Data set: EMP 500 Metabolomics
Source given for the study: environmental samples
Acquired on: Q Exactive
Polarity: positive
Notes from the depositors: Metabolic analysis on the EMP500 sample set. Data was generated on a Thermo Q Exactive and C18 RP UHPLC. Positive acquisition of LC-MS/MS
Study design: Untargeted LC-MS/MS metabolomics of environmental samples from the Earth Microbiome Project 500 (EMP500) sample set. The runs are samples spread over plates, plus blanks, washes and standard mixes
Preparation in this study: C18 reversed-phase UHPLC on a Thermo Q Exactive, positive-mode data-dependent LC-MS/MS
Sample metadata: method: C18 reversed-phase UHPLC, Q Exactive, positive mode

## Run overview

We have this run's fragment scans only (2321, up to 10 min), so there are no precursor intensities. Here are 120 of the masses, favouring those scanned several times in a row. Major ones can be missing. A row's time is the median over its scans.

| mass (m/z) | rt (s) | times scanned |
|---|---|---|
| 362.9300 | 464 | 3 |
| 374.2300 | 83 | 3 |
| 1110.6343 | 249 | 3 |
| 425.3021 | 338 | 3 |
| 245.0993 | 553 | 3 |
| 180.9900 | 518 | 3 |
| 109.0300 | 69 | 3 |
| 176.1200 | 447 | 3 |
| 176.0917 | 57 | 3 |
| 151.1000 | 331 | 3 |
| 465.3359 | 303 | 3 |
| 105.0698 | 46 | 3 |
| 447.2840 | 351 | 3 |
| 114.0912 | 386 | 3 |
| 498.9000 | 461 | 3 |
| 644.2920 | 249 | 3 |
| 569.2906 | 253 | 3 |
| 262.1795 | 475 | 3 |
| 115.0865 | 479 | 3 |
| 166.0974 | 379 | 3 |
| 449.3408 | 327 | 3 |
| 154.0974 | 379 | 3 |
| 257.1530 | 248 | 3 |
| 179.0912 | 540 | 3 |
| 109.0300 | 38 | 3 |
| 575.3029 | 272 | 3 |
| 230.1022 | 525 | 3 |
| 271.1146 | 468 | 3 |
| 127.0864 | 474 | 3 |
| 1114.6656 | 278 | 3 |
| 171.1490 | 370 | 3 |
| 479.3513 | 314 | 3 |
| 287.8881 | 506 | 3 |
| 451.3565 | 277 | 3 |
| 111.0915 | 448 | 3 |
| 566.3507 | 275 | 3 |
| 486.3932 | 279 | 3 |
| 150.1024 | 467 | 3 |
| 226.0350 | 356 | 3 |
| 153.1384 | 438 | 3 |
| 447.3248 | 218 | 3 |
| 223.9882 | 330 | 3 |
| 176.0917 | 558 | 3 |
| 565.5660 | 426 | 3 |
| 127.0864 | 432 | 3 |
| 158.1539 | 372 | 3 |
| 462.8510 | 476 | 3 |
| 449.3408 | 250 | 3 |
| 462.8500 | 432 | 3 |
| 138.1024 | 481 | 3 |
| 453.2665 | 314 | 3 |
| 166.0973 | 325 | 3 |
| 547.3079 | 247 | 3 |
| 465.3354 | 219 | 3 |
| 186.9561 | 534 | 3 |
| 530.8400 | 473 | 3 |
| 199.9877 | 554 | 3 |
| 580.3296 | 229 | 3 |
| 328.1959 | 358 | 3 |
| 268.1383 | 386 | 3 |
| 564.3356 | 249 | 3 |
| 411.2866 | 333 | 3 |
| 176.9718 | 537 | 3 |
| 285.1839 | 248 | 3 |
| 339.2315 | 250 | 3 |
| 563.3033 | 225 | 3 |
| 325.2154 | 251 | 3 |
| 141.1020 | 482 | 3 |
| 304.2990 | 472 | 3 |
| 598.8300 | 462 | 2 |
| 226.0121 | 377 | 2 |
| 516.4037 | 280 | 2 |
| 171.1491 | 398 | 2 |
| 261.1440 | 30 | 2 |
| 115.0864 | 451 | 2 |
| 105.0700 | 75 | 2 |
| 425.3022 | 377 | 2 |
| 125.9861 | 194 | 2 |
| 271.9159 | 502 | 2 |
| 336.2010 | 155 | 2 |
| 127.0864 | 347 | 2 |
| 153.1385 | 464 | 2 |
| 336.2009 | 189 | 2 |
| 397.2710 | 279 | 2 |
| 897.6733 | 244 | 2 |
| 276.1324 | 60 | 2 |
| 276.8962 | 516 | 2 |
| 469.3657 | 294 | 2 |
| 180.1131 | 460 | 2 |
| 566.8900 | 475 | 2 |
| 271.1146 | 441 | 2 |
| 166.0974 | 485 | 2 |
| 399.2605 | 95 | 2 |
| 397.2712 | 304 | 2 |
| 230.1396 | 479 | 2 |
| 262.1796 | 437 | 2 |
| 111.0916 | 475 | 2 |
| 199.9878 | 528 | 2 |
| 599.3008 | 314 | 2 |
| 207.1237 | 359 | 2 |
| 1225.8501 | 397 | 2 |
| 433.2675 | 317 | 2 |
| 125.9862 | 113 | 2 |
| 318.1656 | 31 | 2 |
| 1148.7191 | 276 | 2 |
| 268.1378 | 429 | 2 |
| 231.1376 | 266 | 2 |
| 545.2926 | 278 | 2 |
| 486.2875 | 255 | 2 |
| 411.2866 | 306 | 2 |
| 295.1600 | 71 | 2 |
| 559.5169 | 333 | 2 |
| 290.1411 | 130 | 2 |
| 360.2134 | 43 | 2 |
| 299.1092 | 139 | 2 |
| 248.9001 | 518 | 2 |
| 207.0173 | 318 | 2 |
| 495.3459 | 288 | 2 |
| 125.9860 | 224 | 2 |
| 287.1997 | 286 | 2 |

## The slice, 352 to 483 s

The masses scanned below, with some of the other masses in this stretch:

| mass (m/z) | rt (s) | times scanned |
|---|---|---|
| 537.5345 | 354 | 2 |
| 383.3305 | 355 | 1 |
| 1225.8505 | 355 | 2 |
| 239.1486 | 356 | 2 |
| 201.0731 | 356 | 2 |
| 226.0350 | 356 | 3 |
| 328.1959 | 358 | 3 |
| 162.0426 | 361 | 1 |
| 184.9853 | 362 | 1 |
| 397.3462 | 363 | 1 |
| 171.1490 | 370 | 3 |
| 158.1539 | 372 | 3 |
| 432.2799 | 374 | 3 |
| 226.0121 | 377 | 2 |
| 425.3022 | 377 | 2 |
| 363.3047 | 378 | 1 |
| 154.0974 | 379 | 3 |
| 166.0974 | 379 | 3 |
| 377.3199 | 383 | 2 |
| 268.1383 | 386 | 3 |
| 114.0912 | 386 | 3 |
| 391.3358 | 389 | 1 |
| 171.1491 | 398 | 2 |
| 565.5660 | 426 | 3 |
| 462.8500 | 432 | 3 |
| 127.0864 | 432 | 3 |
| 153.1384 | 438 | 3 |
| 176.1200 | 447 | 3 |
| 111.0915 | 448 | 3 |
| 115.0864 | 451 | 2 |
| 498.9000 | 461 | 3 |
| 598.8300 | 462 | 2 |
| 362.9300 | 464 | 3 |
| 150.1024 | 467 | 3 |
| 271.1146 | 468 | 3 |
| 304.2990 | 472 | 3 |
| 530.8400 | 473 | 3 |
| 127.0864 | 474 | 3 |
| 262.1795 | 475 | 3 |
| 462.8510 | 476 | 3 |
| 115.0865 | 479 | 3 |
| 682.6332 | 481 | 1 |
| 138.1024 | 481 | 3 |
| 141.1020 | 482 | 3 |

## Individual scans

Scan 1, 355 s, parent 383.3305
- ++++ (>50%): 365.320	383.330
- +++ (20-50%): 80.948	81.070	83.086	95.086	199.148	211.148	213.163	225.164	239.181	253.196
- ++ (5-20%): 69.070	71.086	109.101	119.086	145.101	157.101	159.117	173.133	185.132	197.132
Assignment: Composition C27H43O+; not identified further.
Peak assignments:
- 69.070: C5H9+
- 71.086: C5H11+
- 81.070: C6H9+
- 83.086: C6H11+
- 95.086: C7H11+
- 109.101: C8H13+
- 119.086: C9H11+
- 145.101: C11H13+
- 157.101: C12H13+
- 159.117: C12H15+
- 173.133: C13H17+
- 185.132: C14H17+ (loss of C13H26O)
- 197.132: C15H17+ (loss of C12H26O)
- 199.148: C15H19+ (loss of C12H24O)
- 211.148: C16H19+ (loss of C11H24O)
- 213.163: C16H21+ (loss of C11H22O)
- 225.164: C17H21+ (loss of C10H22O)
- 253.196: C19H25+ (loss of C8H18O)
- 365.320: C27H41+ (loss of H2O)
- 383.330: precursor

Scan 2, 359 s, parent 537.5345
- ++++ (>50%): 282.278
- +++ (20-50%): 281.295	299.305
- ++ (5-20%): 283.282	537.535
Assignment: [M+H]+ of C34H68N2O2; a weak lead is N-[2-(hexadecanoylamino)ethyl]hexadecanamide, CCCCCCCCCCCCCCCC(=O)NCCNC(=O)CCCCCCCCCCCCCCC or something close to it.
Peak assignments:
- 281.295: C18H37N2+
- 282.278: C18H36NO+
- 299.305: C18H39N2O+
- 537.535: precursor

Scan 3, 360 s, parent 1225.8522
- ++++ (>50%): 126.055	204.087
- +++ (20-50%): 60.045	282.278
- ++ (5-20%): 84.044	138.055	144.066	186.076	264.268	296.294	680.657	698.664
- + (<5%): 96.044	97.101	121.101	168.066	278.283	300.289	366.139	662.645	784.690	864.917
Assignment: Ion C63H121N2O20+, likely [M+H]+ of C63H120N2O20; structure open. Class: Sphingolipids.
Peak assignments:
- 60.045: C2H6NO+
- 84.044: C4H6NO+
- 126.055: C6H8NO2+
- 138.055: C7H8NO2+
- 144.066: C6H10NO3+
- 186.076: C8H12NO4+
- 204.087: C8H14NO5+
- 264.268: C18H34N+
- 282.278: C18H36NO+
- 296.294: C19H38NO+
- 366.139: C14H24NO10+

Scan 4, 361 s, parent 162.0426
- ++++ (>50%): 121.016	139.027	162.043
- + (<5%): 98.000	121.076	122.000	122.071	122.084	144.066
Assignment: Probably not a sample metabolite as such: calcium adduct ion, CaC2H10N4O2+.

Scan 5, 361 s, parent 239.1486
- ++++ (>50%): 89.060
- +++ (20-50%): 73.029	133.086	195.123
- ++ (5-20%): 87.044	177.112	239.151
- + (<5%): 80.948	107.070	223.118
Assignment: Likely pentaethylene glycol, OCCOCCOCCOCCOCCO (C10H22O6, [M+H]+).
Structure candidates for C10H22O6 [M+H]+, most likely first:
- 0.88 pentaethylene glycol, OCCOCCOCCOCCOCCO
- 0.12 none of these
Peak assignments:
- 73.029: C3H5O2+
- 87.044: C4H7O2+
- 89.060: C4H9O2+ from *CCOCCO
- 133.086: C6H13O3+ from *CCOCCOCCO
- 177.112: C8H17O4+ from *CCOCCOCCOCCO
- 195.123: C8H19O5+ (loss of C2H4O)
- 239.151: precursor

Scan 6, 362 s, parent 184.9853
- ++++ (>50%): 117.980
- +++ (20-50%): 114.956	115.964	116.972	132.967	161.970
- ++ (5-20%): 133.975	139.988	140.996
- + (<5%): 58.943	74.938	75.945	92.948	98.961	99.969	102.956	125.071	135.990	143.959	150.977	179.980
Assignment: Likely inorganic or metal-containing ion.

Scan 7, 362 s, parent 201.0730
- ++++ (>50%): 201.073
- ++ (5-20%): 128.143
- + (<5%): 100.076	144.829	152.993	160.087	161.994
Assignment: Ion formula probably C7H14NaO5+. This ion alone may not settle the call.

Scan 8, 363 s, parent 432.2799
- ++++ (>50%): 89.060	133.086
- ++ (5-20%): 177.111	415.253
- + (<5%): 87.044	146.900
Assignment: Likely Nonaethylene glycol, OCCOCCOCCOCCOCCOCCOCCOCCOCCO (C18H38O10, [M+NH4]+).
Structure candidates for C18H38O10 [M+NH4]+, most likely first:
- 0.88 Nonaethylene glycol, OCCOCCOCCOCCOCCOCCOCCOCCOCCO
- 0.12 none of these
Peak assignments:
- 87.044: C4H7O2+
- 89.060: C4H9O2+ from *CCOCCO
- 133.086: C6H13O3+ from *CCOCCOCCO
- 177.111: C8H17O4+ from *CCOCCOCCOCCO
- 415.253: C18H39O10+ (loss of NH3)

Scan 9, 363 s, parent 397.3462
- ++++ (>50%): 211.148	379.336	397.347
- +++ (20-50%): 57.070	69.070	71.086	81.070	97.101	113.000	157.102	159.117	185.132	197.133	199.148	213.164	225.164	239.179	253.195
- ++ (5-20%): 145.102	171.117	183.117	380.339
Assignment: Composition C28H45O+; not identified further. Class: Steroids and steroid derivatives.
Peak assignments:
- 57.070: C4H9+
- 69.070: C5H9+
- 71.086: C5H11+
- 81.070: C6H9+
- 97.101: C7H13+
- 145.102: C11H13+
- 157.102: C12H13+
- 159.117: C12H15+
- 171.117: C13H15+
- 183.117: C14H15+
- 185.132: C14H17+
- 197.133: C15H17+
- 199.148: C15H19+ (loss of C13H26O)
- 211.148: C16H19+ (loss of C12H26O)
- 213.164: C16H21+ (loss of C12H24O)
- 225.164: C17H21+ (loss of C11H24O)
- 239.179: C18H23+ (loss of C10H22O)
- 253.195: C19H25+ (loss of C9H20O)
- 379.336: C28H43+ (loss of H2O)
- 397.347: precursor

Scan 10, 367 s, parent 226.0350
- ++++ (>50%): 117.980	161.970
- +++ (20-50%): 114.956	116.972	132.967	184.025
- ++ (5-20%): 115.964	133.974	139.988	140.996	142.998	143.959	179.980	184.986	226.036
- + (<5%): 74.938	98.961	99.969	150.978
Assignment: Likely inorganic or metal-containing ion. This scan alone may not settle the call.

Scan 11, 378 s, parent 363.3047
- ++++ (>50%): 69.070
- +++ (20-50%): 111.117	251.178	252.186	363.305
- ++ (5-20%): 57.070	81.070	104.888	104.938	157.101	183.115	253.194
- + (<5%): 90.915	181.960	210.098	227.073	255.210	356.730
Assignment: Composition C27H39+; not identified further.
Peak assignments:
- 57.070: C4H9+
- 69.070: C5H9+
- 81.070: C6H9+
- 111.117: C8H15+
- 157.101: C12H13+
- 251.178: C19H23+ (loss of C8H16)
- 252.186: C19H24+•
- 253.194: C19H25+ (loss of C8H14)
- 255.210: C19H27+ (loss of C8H12)
- 363.305: precursor

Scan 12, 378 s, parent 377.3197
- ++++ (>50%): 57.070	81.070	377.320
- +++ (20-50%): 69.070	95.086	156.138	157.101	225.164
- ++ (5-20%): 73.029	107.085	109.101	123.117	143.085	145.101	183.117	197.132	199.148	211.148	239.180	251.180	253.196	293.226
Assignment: Ion C28H41+, likely [M+H-2H2O]+ of C28H44O2; structure open. Class: Steroids and steroid derivatives.
Peak assignments:
- 57.070: C4H9+
- 69.070: C5H9+
- 81.070: C6H9+
- 95.086: C7H11+
- 107.085: C8H11+
- 109.101: C8H13+
- 123.117: C9H15+
- 143.085: C11H11+
- 145.101: C11H13+
- 157.101: C12H13+
- 183.117: C14H15+ (loss of C14H26)
- 197.132: C15H17+ (loss of C13H24)
- 199.148: C15H19+ (loss of C13H22)
- 211.148: C16H19+ (loss of C12H22)
- 225.164: C17H21+ (loss of C11H20)
- 239.180: C18H23+ (loss of C10H18)
- 251.180: C19H23+ (loss of C9H18)
- 253.196: C19H25+ (loss of C9H16)
- 293.226: C22H29+ (loss of C6H12)
- 377.320: precursor

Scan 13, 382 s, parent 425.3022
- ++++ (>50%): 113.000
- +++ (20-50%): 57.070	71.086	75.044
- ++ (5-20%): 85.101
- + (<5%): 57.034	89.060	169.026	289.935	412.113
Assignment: Ion C21H46O6P+, likely [M+H]+ of C21H45O6P; structure open.
Structure candidates for C21H45O6P [M+H]+, most likely first:
- 0.15 CCCCCCCCCCCCCCCCCOCC(O)COP(=O)(O)OC (in silico)
- 0.03 COP(=O)(O)OCC(O)COCCCCCCCCCCCCCCC(C)C (in silico)
- 0.03 CCCCCCCC(C)CCCCCCCCOCC(O)COP(=O)(O)OC (in silico)
- 0.79 none of these
Peak assignments:
- 57.070: C4H9+
- 71.086: C5H11+
- 75.044: C3H7O2+
- 85.101: C6H13+
- 113.000: CH6O4P+

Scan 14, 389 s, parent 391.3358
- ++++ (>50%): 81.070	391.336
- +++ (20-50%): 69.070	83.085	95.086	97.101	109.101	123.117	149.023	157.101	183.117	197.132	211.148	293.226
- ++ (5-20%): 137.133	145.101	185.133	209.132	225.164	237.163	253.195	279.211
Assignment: Composition C29H43+; not identified further.
Peak assignments:
- 69.070: C5H9+
- 81.070: C6H9+
- 83.085: C6H11+
- 95.086: C7H11+
- 97.101: C7H13+
- 109.101: C8H13+
- 123.117: C9H15+
- 137.133: C10H17+
- 145.101: C11H13+
- 157.101: C12H13+
- 183.117: C14H15+
- 185.133: C14H17+
- 197.132: C15H17+ (loss of C14H26)
- 209.132: C16H17+ (loss of C13H26)
- 211.148: C16H19+ (loss of C13H24)
- 225.164: C17H21+ (loss of C12H22)
- 237.163: C18H21+ (loss of C11H22)
- 253.195: C19H25+ (loss of C10H18)
- 279.211: C21H27+ (loss of C8H16)
- 293.226: C22H29+ (loss of C7H14)
- 391.336: precursor

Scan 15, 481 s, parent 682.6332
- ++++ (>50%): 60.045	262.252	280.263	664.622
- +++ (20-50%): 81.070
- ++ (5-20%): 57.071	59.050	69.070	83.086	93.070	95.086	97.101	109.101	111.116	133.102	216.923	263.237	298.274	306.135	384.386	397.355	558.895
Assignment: Ion C42H84NO5+, likely [M+H]+ of C42H83NO5; structure open.
Peak assignments:
- 57.071: C4H9+
- 59.050: C3H7O+
- 60.045: C2H6NO+
- 69.070: C5H9+
- 81.070: C6H9+
- 83.086: C6H11+
- 93.070: C7H9+
- 95.086: C7H11+
- 97.101: C7H13+
- 109.101: C8H13+
- 111.116: C8H15+
- 133.102: C10H13+
- 262.252: C18H32N+
- 263.237: C18H31O+
- 280.263: C18H34NO+
- 298.274: C18H36NO2+
- 664.622: C42H82NO4+ (loss of H2O)

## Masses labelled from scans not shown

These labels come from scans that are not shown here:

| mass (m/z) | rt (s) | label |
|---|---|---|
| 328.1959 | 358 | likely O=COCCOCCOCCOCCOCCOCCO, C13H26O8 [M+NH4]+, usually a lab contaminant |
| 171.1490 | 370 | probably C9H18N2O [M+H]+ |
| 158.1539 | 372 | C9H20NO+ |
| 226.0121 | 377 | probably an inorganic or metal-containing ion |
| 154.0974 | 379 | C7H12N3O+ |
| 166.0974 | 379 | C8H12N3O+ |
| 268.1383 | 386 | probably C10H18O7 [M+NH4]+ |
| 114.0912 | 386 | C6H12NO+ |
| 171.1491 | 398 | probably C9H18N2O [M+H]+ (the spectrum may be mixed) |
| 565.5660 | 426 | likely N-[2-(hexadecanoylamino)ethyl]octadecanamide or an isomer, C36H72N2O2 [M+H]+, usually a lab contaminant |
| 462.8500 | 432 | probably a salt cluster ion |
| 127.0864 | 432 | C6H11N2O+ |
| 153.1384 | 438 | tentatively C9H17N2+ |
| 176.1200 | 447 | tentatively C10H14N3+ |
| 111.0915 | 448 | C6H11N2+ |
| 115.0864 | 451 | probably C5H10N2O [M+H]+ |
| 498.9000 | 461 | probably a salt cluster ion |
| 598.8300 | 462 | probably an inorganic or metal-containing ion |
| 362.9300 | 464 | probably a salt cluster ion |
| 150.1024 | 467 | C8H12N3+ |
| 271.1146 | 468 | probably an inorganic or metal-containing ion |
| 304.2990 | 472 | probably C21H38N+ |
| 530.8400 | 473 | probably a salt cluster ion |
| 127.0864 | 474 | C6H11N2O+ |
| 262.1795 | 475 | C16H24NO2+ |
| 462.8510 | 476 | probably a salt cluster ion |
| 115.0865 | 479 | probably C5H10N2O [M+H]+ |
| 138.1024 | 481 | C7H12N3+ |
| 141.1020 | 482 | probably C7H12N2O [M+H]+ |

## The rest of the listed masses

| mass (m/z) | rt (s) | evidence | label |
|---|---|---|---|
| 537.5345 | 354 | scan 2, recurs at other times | tentatively N-[2-(hexadecanoylamino)ethyl]hexadecanamide or an isomer, C34H68N2O2 [M+H]+, usually a lab contaminant (perhaps background, or a peak's tail) |
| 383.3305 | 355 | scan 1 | C27H43O+ |
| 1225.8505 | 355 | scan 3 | probably C63H120N2O20 [M+H]+ |
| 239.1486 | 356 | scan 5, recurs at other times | likely pentaethylene glycol, C10H22O6 [M+H]+, usually a lab contaminant (perhaps background, or a peak's tail) |
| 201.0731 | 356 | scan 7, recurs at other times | tentatively C7H14NaO5+ (perhaps background, or a peak's tail) |
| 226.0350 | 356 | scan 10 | probably an inorganic or metal-containing ion |
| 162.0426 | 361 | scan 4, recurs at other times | probably a calcium adduct ion (perhaps background, or a peak's tail) |
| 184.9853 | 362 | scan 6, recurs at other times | probably an inorganic or metal-containing ion (perhaps background, or a peak's tail) |
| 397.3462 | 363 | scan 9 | C28H45O+ |
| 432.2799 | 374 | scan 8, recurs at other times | likely Nonaethylene glycol, C18H38O10 [M+NH4]+, usually a lab contaminant (perhaps background, or a peak's tail) |
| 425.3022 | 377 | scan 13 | probably C21H45O6P [M+H]+ |
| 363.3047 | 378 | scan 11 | C27H39+ |
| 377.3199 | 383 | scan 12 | probably C28H44O2 [M+H-2H2O]+ |
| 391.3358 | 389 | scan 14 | C29H43+ |
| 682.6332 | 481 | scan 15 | probably C42H83NO5 [M+H]+ |